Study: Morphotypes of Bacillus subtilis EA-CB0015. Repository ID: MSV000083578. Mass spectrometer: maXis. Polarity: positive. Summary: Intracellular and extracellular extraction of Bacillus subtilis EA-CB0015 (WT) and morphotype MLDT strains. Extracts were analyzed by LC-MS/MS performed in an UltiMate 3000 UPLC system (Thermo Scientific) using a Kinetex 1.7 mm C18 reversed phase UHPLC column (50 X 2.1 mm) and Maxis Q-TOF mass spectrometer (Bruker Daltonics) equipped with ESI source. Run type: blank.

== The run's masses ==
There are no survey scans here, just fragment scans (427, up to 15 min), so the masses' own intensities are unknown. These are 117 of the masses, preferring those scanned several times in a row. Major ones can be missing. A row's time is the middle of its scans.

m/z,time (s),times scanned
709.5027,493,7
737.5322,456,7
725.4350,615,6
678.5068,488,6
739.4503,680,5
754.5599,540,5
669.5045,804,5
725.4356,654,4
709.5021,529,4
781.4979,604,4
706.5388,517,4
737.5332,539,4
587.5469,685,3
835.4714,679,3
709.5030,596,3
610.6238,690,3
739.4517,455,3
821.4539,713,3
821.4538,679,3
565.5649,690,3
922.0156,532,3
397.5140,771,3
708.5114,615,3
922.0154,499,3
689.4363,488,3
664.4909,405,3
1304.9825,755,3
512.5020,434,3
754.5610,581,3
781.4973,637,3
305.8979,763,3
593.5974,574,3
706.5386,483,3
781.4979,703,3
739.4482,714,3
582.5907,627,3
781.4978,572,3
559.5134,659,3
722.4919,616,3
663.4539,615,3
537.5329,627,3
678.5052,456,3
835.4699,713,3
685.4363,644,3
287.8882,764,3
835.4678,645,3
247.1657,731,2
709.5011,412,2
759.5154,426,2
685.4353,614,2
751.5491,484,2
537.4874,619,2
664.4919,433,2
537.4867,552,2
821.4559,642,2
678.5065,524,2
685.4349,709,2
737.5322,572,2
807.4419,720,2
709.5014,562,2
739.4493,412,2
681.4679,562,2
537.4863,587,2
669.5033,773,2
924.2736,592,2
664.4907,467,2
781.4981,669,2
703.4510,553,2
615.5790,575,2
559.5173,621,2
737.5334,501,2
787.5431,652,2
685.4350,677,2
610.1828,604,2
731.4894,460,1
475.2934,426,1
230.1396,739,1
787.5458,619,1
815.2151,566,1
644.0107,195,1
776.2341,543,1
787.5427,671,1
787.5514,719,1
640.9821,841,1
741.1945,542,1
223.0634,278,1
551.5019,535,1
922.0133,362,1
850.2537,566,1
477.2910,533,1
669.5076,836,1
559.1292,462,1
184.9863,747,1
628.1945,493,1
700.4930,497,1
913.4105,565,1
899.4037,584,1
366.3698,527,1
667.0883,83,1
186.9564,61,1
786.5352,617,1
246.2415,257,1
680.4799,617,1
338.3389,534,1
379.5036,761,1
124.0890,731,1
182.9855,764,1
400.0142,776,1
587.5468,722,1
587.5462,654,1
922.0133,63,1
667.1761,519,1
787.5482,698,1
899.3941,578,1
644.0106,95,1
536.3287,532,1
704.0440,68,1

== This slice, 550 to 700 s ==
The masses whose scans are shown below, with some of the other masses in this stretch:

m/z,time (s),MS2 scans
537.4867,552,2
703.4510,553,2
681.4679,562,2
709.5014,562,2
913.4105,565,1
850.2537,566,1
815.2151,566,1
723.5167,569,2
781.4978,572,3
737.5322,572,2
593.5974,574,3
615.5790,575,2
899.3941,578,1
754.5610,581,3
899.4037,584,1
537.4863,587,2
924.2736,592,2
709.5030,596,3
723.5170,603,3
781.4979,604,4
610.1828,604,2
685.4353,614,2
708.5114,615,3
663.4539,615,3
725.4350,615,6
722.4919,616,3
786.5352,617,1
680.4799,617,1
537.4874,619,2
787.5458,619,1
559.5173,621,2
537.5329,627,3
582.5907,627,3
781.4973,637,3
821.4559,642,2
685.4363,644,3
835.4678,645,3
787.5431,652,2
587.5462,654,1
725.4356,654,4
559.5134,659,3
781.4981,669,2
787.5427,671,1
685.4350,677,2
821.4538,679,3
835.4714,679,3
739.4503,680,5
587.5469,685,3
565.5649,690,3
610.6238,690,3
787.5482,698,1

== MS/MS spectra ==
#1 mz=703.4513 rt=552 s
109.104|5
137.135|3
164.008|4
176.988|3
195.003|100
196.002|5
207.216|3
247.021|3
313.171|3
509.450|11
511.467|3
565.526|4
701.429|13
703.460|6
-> Best ion formula, uncertain: C35H69NaO10P+.
Assigned peaks: 195.003 C3H9NaO6P+; 703.460 C35H69NaO10P+ precursor

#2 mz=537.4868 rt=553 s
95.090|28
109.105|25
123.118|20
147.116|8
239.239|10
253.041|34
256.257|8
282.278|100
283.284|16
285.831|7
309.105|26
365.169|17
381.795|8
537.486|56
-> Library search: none. No confident formula. Small ions: 123.118 C9H15+.

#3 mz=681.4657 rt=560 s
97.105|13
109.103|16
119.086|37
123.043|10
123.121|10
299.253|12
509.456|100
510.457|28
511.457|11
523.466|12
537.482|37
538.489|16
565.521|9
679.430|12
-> C35H70O10P+; most likely C35H69O10P as [M+H]+. No structure assigned.
Assigned peaks: 119.086 C9H11+; 509.456 C32H61O4+

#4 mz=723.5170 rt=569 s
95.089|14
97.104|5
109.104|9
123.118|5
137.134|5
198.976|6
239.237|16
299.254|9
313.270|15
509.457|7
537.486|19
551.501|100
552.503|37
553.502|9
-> Best ion formula, uncertain: C38H76O10P+.
Assigned peaks: 123.118 C9H15+; 137.134 C10H17+; 239.237 C16H31O+; 509.457 C32H61O4+; 537.486 C34H65O4+

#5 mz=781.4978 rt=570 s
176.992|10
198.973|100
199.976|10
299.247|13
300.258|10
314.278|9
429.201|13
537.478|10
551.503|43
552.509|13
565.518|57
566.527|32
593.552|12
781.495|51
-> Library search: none. No confident formula.

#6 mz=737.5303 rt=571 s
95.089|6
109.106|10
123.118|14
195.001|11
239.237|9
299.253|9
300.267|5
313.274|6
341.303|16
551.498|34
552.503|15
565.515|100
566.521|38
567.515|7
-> Best ion formula, uncertain: C39H78O10P+.
Assigned peaks: 123.118 C9H15+; 239.237 C16H31O+; 313.274 C19H37O3+; 341.303 C21H41O3+

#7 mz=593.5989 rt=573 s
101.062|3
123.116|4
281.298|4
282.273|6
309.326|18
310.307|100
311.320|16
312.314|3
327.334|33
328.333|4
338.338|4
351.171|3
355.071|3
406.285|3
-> Best ion formula, uncertain: C38H77N2O2+. This scan alone may not settle the call. Much of the strong signal is not assigned to this ion.

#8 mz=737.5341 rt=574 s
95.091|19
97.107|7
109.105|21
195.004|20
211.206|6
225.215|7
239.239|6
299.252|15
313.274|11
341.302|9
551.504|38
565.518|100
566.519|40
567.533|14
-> Best ion formula, uncertain: C39H78O10P+.
Assigned peaks: 195.004 C5H8O6P+; 211.206 C14H27O+; 239.239 C16H31O+; 313.274 C19H37O3+; 551.504 C35H67O4+; 565.518 C36H69O4+

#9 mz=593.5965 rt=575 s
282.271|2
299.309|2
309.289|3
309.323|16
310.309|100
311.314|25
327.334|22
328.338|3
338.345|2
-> Tentatively CCCCCCCCCCCCCCCCCC(=O)NCCNC(=O)CCCCCCCCCCCCCCCCC or a related isomer (C38H76N2O2, [M+H]+). This scan alone may not settle the call.
Assigned peaks: 310.309 C20H40NO+

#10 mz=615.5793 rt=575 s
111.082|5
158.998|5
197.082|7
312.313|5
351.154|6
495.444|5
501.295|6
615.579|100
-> Elutes with scan 9, and the two masses fit one molecule, C38H76N2O2, as [M+H]+ there and [M+Na]+ here. The ion is then C38H76N2NaO2+.

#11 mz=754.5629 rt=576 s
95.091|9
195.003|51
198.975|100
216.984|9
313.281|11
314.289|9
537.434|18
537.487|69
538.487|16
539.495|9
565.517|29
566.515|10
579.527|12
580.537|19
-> Best ion formula, uncertain: C39H81NO10P+. This scan alone may not settle the call.

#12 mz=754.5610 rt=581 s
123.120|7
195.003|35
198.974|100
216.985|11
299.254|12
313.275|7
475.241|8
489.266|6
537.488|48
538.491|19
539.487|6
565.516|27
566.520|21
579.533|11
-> Best ion formula, uncertain: C39H81NO10P+. This ion alone may not settle the call.

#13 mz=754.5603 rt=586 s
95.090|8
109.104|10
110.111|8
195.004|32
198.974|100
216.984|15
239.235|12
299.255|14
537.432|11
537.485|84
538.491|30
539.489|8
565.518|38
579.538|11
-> phosphatidylglycerol (or its isomer BMP); PG 33:0; C39H77O10P; [M+NH4]+. Sum composition; the individual chains are not resolved.
Assigned peaks: 195.004 C5H8O6P+; 537.432 C29H62O6P+; 537.485 C34H65O4+; 565.518 C36H69O4+; 579.538 C37H71O4+

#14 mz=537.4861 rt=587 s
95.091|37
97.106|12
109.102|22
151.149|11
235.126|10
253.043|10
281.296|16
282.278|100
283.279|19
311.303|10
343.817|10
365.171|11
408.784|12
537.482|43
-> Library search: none. No confident formula. Small ions: 151.149 C11H19+, 109.102 C8H13+.

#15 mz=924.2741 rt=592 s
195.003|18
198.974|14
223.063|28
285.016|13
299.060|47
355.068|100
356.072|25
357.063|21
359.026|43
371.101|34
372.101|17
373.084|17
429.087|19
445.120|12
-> Reads as siloxane background ion.

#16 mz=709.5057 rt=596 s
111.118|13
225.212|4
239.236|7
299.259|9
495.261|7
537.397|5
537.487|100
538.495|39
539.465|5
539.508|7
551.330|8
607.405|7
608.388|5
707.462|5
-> Best ion formula, uncertain: C37H74O10P+.
Assigned peaks: 111.118 C8H15+; 239.236 C16H31O+; 299.259 C18H35O3+; 537.487 C34H65O4+; 539.508 C34H67O4+

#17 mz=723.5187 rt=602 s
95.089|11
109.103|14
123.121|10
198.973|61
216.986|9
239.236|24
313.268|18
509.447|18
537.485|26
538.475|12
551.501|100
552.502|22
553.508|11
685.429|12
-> Best ion formula, uncertain: C38H76O10P+.
Assigned peaks: 239.236 C16H31O+

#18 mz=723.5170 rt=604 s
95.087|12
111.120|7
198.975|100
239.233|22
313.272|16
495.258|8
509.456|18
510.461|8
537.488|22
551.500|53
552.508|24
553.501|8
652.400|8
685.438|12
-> Best ion formula, uncertain: C38H76O10P+. Much of the strong signal is not assigned to this ion.

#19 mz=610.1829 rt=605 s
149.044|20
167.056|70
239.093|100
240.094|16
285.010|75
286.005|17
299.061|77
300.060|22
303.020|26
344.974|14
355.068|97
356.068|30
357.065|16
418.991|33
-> Reads as siloxane background ion.

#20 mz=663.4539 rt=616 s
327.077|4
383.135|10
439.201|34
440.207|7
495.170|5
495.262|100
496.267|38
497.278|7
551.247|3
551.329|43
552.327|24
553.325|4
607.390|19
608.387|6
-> The ion is C42H64O4P+. This scan alone may not settle the call.

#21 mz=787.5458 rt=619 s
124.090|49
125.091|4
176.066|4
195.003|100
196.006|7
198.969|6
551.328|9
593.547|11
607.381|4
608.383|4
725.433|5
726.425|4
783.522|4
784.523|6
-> Best ion formula, uncertain: C41H81NaO10P+. Likely class: Glycerophospholipids.
Assigned peaks: 195.003 C3H9NaO6P+

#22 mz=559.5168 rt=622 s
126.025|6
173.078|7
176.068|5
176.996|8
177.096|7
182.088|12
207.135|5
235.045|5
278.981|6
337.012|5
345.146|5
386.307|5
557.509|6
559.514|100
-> The ion is C34H68N2NaO2+. This ion alone may not settle the call.

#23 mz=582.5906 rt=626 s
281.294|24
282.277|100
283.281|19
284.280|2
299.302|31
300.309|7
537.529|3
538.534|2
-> [M+NH4]+ of C36H72N2O2; probably N-[2-(hexadecanoylamino)ethyl]octadecanamide, CCCCCCCCCCCCCCCCCC(=O)NCCNC(=O)CCCCCCCCCCCCCCC or a near isomer.
Assigned peaks: 281.294 C18H37N2+; 282.277 C18H36NO+

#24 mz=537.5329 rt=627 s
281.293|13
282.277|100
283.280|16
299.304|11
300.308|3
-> The ion is C34H69N2O2+. This scan alone may not settle the call.

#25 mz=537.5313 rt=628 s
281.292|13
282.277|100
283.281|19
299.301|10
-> The ion is C34H69N2O2+. This scan alone may not settle the call.

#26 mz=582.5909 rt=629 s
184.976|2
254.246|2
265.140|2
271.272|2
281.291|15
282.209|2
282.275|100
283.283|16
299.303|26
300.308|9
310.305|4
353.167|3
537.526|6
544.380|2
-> Best ion formula, uncertain: C36H76N3O2+. This scan alone may not settle the call. Much of the strong signal is not assigned to this ion.

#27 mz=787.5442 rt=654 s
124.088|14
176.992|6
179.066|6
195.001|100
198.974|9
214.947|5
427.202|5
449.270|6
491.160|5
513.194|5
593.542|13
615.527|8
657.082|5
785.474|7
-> Best ion formula, uncertain: C41H81NaO10P+.
Assigned peaks: 176.992 C3H7NaO5P+

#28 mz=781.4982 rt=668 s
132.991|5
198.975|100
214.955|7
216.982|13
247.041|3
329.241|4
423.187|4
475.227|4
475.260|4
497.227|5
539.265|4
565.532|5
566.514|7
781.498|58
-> Best ion formula, uncertain: C41H75NaO10P+. Much of the strong signal is not assigned to this ion.

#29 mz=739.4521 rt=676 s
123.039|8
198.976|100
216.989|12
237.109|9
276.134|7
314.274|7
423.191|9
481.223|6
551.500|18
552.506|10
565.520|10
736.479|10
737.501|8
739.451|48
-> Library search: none. No confident formula.

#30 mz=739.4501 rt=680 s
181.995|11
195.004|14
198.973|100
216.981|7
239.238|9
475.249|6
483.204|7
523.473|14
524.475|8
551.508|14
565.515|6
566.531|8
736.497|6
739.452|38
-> Best ion formula, uncertain: C38H69NaO10P+.

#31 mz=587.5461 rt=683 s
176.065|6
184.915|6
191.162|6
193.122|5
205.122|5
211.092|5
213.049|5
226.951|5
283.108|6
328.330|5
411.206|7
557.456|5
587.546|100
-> The ion is C36H72N2NaO2+. This ion alone may not settle the call.

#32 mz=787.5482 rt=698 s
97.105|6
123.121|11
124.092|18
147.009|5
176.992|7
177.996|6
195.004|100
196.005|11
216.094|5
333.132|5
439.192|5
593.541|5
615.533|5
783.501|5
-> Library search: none. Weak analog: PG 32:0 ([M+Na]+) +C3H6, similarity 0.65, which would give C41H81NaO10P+. No confident formula.

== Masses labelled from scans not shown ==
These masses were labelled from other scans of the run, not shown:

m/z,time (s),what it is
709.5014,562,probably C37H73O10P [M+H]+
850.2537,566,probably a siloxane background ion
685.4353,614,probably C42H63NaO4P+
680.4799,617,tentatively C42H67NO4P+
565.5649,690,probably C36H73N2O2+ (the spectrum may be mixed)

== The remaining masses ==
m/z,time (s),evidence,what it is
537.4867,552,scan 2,unknown
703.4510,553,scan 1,tentatively C35H69NaO10P+
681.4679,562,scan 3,probably C35H69O10P [M+H]+
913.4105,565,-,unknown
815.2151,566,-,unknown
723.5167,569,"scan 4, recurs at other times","tentatively C38H76O10P+ (perhaps background, or a peak's tail)"
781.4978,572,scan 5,unknown
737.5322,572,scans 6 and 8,tentatively C39H78O10P+
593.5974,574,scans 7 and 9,"tentatively CCCCCCCCCCCCCCCCCC(=O)NCCNC(=O)CCCCCCCCCCCCCCCCC or an isomer, C38H76N2O2 [M+H]+, usually a lab contaminant"
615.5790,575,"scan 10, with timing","probably [M+Na]+ of the molecule that gives 593.5974 (C38H76N2O2), usually a lab contaminant"
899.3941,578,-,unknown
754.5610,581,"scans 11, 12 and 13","PG 33:0 or its isomer BMP, C39H77O10P [M+NH4]+"
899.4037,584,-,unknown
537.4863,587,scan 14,unknown
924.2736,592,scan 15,probably a siloxane background ion
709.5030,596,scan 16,tentatively C37H74O10P+
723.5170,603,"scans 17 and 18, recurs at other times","tentatively C38H76O10P+ (perhaps background, or a peak's tail)"
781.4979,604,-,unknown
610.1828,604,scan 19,probably a siloxane background ion
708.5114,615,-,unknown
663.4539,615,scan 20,probably C42H64O4P+
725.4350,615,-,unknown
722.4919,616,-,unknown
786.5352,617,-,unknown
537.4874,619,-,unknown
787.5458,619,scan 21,tentatively C41H81NaO10P+
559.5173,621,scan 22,probably C34H68N2NaO2+
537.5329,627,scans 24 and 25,probably C34H69N2O2+
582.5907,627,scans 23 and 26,"likely N-[2-(hexadecanoylamino)ethyl]octadecanamide or an isomer, C36H72N2O2 [M+NH4]+, usually a lab contaminant"
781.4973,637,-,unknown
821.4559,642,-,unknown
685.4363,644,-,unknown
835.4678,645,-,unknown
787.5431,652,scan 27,tentatively C41H81NaO10P+
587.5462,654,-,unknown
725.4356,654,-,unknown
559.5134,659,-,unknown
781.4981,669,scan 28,tentatively C41H75NaO10P+ (the spectrum may be mixed)
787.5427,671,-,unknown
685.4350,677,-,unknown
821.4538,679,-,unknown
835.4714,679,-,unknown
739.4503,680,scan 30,tentatively C38H69NaO10P+
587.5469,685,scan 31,probably C36H72N2NaO2+
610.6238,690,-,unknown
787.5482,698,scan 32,unknown

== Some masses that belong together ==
- At 574 s, 2 masses probably come from one molecule, tentatively CCCCCCCCCCCCCCCCCC(=O)NCCNC(=O)CCCCCCCCCCCCCCCCC or an isomer (C38H76N2O2), usually a lab contaminant: 593.5974 [M+H]+ and 615.5790 [M+Na]+.